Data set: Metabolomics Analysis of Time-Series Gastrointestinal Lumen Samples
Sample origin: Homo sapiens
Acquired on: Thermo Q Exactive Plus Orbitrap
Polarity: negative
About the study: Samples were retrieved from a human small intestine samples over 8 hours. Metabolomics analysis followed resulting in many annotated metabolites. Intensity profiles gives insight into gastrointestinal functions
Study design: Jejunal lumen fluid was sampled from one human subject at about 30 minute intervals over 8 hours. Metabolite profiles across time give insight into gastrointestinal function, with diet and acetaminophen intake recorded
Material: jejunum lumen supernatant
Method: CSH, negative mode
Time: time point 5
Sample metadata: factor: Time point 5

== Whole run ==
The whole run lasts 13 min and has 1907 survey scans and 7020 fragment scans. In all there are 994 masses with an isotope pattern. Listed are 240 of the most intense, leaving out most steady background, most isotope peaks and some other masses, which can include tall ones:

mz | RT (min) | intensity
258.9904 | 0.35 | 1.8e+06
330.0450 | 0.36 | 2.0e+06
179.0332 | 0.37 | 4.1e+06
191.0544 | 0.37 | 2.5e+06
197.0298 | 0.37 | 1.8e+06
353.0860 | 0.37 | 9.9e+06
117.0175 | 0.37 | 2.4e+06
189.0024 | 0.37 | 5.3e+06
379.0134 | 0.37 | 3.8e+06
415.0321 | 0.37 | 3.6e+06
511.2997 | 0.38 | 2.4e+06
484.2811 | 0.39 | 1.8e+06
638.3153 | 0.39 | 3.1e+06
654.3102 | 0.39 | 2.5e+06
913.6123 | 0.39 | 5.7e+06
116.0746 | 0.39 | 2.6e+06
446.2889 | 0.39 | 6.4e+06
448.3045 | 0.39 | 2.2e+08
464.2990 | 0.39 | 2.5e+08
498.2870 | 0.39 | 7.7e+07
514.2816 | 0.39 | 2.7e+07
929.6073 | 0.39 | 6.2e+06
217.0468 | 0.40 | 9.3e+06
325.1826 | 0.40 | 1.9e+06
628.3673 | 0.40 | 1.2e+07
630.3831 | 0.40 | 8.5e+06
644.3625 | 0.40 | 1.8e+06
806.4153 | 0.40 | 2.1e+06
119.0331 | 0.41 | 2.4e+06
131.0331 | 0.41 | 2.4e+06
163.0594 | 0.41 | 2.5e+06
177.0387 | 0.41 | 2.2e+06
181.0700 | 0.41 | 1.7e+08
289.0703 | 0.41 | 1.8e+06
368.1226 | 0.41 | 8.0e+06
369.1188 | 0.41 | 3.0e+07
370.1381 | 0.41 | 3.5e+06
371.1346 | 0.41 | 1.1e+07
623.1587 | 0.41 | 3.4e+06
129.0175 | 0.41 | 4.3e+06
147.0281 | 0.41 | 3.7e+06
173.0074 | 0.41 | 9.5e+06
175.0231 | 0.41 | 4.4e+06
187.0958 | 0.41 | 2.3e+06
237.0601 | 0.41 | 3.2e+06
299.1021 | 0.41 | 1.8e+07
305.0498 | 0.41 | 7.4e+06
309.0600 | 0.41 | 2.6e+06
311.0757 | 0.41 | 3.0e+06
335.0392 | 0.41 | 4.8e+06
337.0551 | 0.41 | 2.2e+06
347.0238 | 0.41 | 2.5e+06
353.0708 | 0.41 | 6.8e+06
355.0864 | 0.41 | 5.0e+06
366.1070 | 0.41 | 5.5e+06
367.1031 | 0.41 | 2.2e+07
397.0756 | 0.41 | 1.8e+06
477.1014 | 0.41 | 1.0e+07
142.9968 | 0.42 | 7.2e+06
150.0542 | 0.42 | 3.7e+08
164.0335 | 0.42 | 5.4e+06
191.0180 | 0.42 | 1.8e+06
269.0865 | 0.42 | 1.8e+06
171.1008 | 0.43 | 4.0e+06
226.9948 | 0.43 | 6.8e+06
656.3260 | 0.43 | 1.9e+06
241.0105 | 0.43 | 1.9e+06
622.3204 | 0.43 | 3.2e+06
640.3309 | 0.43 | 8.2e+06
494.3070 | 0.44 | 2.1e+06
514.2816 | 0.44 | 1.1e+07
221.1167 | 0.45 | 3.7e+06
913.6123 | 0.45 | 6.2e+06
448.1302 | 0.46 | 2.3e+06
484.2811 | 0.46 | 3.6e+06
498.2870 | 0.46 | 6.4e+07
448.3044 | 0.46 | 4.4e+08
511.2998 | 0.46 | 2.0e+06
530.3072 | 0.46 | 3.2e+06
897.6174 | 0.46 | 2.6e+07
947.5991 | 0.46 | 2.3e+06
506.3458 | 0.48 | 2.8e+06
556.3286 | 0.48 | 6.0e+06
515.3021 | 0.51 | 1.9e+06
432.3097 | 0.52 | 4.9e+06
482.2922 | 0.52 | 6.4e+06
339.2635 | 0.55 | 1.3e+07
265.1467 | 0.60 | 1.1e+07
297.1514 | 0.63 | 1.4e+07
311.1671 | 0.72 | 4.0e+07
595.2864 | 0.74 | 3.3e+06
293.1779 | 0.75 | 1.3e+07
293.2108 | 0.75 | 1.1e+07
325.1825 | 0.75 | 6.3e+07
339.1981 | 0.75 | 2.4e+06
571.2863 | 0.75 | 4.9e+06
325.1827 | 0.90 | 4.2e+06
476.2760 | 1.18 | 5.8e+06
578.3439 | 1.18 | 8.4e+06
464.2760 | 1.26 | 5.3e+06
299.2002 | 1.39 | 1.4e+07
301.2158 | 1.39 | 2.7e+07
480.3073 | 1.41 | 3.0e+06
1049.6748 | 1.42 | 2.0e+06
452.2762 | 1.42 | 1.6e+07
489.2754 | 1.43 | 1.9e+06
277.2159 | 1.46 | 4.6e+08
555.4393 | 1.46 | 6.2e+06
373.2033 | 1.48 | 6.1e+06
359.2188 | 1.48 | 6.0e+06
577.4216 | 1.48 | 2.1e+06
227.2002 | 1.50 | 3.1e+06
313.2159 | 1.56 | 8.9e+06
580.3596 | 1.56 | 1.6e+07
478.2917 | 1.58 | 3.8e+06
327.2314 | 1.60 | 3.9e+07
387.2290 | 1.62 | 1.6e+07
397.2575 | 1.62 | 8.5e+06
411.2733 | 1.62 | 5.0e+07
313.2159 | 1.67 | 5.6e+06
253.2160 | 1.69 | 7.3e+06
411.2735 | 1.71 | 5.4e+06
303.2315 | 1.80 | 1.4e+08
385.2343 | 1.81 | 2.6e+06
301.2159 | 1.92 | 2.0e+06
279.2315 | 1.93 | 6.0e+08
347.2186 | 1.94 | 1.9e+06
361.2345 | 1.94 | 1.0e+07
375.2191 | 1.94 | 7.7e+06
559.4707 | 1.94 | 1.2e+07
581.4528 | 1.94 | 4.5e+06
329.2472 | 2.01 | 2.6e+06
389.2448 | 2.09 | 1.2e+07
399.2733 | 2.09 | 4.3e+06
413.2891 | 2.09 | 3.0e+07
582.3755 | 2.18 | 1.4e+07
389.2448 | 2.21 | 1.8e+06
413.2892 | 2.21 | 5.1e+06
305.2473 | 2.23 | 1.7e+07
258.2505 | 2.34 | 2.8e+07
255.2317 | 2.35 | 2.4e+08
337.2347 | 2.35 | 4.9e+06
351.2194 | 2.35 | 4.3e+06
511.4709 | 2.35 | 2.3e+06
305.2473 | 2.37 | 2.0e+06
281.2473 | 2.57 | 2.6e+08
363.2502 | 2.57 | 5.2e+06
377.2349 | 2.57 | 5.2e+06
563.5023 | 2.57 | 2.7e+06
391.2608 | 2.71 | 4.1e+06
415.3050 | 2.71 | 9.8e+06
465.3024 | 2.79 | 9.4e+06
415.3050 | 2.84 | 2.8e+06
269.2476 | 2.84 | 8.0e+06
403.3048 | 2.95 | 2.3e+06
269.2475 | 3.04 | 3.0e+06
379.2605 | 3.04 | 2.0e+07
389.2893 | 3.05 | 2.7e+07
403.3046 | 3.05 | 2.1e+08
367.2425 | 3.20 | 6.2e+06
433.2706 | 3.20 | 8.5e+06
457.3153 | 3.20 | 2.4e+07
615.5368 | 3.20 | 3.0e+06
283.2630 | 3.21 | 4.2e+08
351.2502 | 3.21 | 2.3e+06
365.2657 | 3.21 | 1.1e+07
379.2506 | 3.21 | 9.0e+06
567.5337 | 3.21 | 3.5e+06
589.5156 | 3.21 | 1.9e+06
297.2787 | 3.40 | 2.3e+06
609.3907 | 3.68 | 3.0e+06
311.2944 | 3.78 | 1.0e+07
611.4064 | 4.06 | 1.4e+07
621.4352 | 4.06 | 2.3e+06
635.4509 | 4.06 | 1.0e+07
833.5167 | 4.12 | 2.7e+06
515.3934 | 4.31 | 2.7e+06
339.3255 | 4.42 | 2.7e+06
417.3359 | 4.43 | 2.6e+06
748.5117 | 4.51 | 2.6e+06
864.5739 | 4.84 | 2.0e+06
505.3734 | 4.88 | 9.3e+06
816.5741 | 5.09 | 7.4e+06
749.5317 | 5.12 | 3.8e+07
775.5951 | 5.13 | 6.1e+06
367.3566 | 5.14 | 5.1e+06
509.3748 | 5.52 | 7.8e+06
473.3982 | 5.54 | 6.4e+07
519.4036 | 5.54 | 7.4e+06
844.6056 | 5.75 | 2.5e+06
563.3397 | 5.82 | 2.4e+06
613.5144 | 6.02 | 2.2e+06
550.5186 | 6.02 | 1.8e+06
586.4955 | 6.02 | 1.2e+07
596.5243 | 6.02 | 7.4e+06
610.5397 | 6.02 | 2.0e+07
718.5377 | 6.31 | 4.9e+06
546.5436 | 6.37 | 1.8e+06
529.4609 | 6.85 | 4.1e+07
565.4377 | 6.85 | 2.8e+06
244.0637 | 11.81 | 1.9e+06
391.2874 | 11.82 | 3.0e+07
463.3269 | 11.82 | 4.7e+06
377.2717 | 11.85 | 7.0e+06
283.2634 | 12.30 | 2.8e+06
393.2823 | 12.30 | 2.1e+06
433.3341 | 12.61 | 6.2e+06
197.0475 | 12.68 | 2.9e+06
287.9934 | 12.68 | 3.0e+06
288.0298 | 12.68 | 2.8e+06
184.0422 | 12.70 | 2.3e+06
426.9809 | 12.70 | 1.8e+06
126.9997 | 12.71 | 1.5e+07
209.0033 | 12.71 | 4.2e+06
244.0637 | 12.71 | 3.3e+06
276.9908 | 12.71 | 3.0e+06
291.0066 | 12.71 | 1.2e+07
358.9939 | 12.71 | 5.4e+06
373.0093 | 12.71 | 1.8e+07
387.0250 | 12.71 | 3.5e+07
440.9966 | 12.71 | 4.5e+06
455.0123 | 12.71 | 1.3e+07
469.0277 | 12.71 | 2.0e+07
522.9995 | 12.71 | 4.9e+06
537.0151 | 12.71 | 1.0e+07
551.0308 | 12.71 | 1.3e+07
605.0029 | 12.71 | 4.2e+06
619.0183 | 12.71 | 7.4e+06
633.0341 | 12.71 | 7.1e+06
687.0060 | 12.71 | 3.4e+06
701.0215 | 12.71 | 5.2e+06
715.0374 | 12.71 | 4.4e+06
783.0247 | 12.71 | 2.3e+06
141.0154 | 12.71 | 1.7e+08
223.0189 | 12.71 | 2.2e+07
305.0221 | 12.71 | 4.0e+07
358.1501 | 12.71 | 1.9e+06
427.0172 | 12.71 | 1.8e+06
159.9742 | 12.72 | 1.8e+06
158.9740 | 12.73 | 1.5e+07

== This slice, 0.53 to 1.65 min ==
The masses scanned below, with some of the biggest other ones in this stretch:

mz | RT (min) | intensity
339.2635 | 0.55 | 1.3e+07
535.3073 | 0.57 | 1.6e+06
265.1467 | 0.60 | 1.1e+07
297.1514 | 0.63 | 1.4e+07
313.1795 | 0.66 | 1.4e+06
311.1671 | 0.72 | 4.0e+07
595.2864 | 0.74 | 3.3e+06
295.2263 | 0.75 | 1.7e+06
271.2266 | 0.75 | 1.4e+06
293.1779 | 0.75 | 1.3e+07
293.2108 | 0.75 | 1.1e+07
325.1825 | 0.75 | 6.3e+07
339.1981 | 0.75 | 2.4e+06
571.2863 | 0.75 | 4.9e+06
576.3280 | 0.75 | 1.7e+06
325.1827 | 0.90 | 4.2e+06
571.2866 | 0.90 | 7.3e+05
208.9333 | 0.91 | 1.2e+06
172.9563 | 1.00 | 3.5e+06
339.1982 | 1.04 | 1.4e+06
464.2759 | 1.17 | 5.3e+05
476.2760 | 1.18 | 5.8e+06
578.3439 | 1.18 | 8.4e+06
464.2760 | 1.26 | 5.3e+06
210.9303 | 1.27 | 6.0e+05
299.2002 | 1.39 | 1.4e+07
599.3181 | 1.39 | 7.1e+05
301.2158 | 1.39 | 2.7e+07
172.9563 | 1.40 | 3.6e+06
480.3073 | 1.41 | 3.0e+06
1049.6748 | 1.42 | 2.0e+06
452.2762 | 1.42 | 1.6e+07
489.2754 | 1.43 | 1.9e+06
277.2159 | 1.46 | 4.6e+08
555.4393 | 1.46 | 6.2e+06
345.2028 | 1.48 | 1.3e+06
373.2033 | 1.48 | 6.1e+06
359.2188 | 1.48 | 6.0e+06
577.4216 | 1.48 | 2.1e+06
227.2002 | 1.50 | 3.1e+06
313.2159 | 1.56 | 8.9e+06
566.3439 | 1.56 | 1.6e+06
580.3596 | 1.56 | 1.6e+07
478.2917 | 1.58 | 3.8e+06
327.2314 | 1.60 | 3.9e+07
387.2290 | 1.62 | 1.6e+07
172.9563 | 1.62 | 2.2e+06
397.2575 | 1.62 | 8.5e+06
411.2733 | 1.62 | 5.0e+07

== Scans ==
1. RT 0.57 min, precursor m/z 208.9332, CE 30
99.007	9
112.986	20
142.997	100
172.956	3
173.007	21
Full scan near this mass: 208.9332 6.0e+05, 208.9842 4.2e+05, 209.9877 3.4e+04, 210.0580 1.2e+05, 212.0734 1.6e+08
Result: Ion formula probably C7H4Cl3O-. This scan alone may not settle the call. Much of the strong signal is not assigned to this ion.

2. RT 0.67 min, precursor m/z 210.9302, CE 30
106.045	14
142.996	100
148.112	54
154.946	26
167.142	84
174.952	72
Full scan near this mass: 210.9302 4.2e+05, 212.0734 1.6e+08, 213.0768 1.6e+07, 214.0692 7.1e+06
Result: Precursor loses HCl to 174.952.

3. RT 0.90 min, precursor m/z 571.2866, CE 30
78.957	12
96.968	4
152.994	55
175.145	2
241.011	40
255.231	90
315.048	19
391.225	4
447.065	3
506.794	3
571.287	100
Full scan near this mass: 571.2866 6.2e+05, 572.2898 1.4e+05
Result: LPI 16:0, C25H49O12P, [M-H]-; lysophosphatidylinositol by its class-specific fragments.
Annotated peaks: 571.287 C25H48O12P- precursor | 391.225 C19H36O6P- | 315.048 C9H16O10P- | 255.231 C16H31O2- | 241.011 C6H10O8P- | 152.994 C3H6O5P-

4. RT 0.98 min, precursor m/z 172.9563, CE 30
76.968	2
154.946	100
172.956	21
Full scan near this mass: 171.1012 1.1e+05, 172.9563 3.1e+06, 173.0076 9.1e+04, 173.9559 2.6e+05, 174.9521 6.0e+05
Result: The ion is C7H3Cl2O-. May be an in-source fragment. Estimated probability 0.92.

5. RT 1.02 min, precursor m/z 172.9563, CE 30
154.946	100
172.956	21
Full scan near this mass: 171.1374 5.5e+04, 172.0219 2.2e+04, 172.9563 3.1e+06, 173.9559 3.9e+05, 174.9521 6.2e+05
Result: The ion is C7H3Cl2O-. May be an in-source fragment. Estimated probability 0.92.

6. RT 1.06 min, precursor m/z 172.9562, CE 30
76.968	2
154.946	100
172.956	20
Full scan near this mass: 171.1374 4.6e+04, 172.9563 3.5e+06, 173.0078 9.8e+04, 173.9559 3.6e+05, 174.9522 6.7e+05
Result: The ion is C7H3Cl2O-. May be an in-source fragment. Estimated probability 0.97.

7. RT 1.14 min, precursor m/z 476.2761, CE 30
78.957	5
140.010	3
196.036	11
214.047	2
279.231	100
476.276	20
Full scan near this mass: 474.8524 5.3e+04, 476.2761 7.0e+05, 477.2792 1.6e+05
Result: Lipid: LPE 18:2 (C23H44NO7P, [M-H]-). The chain is known only by its carbons and double bonds.
Annotated peaks: 476.276 C23H43NO7P- precursor | 279.231 C18H31O2- | 196.036 C5H11NO5P-

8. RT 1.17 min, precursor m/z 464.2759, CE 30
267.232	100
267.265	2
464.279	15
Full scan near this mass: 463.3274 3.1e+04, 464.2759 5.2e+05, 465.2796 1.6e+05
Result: Level 3: LPE 17:1 | C22H44NO7P | [M-H]-. Double-bond position and branching are not determined.
Annotated peaks: 464.279 C22H43NO7P- precursor | 267.232 C17H31O2-

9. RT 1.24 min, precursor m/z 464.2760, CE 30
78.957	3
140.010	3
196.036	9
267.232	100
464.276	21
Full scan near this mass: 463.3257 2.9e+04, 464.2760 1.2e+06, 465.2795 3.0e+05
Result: lysophosphatidylethanolamine; LPE 17:1; C22H44NO7P; [M-H]-.
Annotated peaks: 464.276 C22H43NO7P- precursor | 267.232 C17H31O2- | 196.036 C5H11NO5P-

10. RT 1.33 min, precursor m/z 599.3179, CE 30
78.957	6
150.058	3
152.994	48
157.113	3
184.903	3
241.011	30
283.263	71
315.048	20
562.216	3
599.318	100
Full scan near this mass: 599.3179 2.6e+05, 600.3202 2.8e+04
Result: LPI 18:0, C27H53O12P, [M-H]-; lysophosphatidylinositol by its class-specific fragments.
Annotated peaks: 599.318 C27H52O12P- precursor | 283.263 C18H35O2- | 241.011 C6H10O8P- | 152.994 C3H6O5P-

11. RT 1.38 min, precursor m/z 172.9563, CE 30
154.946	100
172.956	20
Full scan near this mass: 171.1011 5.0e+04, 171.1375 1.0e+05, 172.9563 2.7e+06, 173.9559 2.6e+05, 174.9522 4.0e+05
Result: The ion is C7H3Cl2O-. May be an in-source fragment. Estimated probability 0.96.

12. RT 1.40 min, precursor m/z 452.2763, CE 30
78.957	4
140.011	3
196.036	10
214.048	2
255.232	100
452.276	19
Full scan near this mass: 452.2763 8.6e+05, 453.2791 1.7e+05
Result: Level 3: LPE 16:0 | C21H44NO7P | [M-H]-.
Annotated peaks: 452.276 C21H43NO7P- precursor | 255.232 C16H31O2- | 196.036 C5H11NO5P-

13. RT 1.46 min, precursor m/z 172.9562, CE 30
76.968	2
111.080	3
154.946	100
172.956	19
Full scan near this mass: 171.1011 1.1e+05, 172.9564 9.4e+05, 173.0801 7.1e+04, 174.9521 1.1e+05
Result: The ion is C7H3Cl2O-. May be an in-source fragment. Estimated probability 0.96.

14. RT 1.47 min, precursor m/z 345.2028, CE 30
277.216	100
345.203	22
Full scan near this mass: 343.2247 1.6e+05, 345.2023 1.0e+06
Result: The ion is C19H30NaO4-. This ion alone may not settle the call. Estimated probability 0.92.
Annotated peaks: 345.203 C19H30NaO4- precursor | 277.216 C18H29O2- (CHNaO2 lost)

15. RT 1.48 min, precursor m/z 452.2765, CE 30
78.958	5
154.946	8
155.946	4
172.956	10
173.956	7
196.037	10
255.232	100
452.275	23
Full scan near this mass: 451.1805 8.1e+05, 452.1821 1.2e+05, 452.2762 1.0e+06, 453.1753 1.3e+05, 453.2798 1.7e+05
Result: [M-H]- of LPE 16:0, C21H44NO7P (rule-based lipid annotation).
Annotated peaks: 452.275 C21H43NO7P- precursor | 255.232 C16H31O2- | 196.037 C5H11NO5P-

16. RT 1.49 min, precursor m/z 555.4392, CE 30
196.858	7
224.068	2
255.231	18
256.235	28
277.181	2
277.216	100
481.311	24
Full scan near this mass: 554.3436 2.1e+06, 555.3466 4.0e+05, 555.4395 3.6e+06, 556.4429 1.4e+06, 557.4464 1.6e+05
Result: The ion is C36H59O4-. Estimated probability 0.93. Class: Fatty Acyls. This ion alone may not settle the call.
Annotated peaks: 277.216 C18H29O2- | 255.231 C16H31O2-

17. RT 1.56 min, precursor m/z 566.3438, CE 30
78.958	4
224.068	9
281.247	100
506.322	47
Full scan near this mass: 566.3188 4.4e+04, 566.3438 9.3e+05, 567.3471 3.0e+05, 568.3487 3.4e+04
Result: LPC 18:1, C26H52NO7P, [M+HCOO]-; lysophosphatidylcholine by its class-specific fragments.
Annotated peaks: 506.322 C25H49NO7P- (C2H4O2 lost) | 281.247 C18H33O2- | 224.068 C7H15NO5P-

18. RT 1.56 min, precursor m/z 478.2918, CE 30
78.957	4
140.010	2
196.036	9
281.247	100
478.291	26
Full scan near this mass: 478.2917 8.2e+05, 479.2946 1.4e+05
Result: Fragments are those of a lysophosphatidylethanolamine. Mass fits LPE 18:1, C23H46NO7P, as [M-H]-.
Annotated peaks: 478.291 C23H45NO7P- precursor | 281.247 C18H33O2- | 196.036 C5H11NO5P-

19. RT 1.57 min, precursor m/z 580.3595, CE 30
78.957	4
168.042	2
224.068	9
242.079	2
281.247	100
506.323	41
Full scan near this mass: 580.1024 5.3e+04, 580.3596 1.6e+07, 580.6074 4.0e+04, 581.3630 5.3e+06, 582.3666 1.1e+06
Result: Appears at about the same time as scan 17, and together they fit one molecule, C26H52NO7P, as [M+HCOO]- there and [M+CH3COO]- here. That would make the ion C28H55NO9P-.
Annotated peaks: 506.323 C25H49NO7P- (C3H6O2 lost) | 281.247 C18H33O2- | 224.068 C7H15NO5P-

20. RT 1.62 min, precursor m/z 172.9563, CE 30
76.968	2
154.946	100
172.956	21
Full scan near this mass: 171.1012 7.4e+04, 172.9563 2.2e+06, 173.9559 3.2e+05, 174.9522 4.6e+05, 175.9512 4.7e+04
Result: The ion is C7H3Cl2O-. May be an in-source fragment. Estimated probability 0.97.

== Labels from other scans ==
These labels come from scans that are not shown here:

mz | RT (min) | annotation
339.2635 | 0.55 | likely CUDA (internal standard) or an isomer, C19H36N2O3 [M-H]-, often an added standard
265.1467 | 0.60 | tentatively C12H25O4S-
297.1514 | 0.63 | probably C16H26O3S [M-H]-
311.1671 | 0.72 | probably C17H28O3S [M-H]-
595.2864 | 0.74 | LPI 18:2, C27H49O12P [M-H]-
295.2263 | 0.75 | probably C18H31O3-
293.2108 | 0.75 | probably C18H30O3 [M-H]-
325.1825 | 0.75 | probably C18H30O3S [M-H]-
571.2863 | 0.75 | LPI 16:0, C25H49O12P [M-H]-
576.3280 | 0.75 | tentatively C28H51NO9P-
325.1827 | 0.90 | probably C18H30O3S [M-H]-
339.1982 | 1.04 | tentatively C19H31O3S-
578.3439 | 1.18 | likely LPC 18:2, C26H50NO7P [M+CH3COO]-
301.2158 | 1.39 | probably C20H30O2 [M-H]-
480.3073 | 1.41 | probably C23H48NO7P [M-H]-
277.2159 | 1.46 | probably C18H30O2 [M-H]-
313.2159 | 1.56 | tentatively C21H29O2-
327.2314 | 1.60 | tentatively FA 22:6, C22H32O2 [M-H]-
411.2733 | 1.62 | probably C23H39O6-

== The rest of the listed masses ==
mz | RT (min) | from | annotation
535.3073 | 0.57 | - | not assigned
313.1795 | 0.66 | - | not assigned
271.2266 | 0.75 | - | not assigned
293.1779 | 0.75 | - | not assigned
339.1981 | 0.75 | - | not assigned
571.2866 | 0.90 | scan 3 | LPI 16:0, C25H49O12P [M-H]-
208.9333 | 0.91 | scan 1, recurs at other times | tentatively C7H4Cl3O- (the spectrum may be mixed) (perhaps background, or a peak's tail)
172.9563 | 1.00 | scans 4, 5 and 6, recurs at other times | probably C7H3Cl2O- (perhaps background, or a peak's tail)
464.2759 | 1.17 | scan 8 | LPE 17:1, C22H44NO7P [M-H]-
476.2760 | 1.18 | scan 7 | LPE 18:2, C23H44NO7P [M-H]-
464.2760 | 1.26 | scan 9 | LPE 17:1, C22H44NO7P [M-H]-
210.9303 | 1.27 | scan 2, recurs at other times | not assigned (perhaps background, or a peak's tail)
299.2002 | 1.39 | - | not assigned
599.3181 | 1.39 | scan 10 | LPI 18:0, C27H53O12P [M-H]-
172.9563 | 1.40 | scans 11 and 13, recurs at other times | probably C7H3Cl2O- (perhaps background, or a peak's tail)
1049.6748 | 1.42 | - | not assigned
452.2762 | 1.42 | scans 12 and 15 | LPE 16:0, C21H44NO7P [M-H]-
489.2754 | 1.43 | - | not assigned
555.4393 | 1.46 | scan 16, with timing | probably [2M-H]- of the molecule that gives 277.2159 (C18H30O2)
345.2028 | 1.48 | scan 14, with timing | probably [M-H+HCOONa]- of the molecule that gives 277.2159 (C18H30O2)
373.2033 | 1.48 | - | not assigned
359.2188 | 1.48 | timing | probably [M-H+CH3COONa]- of the molecule that gives 277.2159 (C18H30O2)
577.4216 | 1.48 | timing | probably [2M+Na-2H]- of the molecule that gives 277.2159 (C18H30O2)
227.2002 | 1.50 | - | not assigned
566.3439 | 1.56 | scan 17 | LPC 18:1, C26H52NO7P [M+HCOO]-
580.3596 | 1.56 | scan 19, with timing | probably [M+CH3COO]- of the molecule that gives 566.3439 (LPC 18:1)
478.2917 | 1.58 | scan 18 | LPE 18:1, C23H46NO7P [M-H]-
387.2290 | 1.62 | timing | probably [M+Cl]- of the molecule that gives 411.2733 (C21H36O4)
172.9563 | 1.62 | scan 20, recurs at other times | probably C7H3Cl2O- (perhaps background, or a peak's tail)
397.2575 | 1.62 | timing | probably [M+HCOO]- of the molecule that gives 411.2733 (C21H36O4)

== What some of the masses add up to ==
- At 1.46 min, 5 masses probably come from one molecule, C18H30O2: 277.2159 [M-H]-, 345.2028 [M-H+HCOONa]-, 359.2188 [M-H+CH3COONa]-, 555.4393 [2M-H]- and 577.4216 [2M+Na-2H]-.
- At 1.56 min, 2 masses probably come from one molecule, LPC 18:1 (C26H52NO7P): 566.3439 [M+HCOO]- and 580.3596 [M+CH3COO]-.
- At 1.62 min, 3 masses probably come from one molecule, C21H36O4: 411.2733 [M+CH3COO]-, 397.2575 [M+HCOO]- and 387.2290 [M+Cl]-.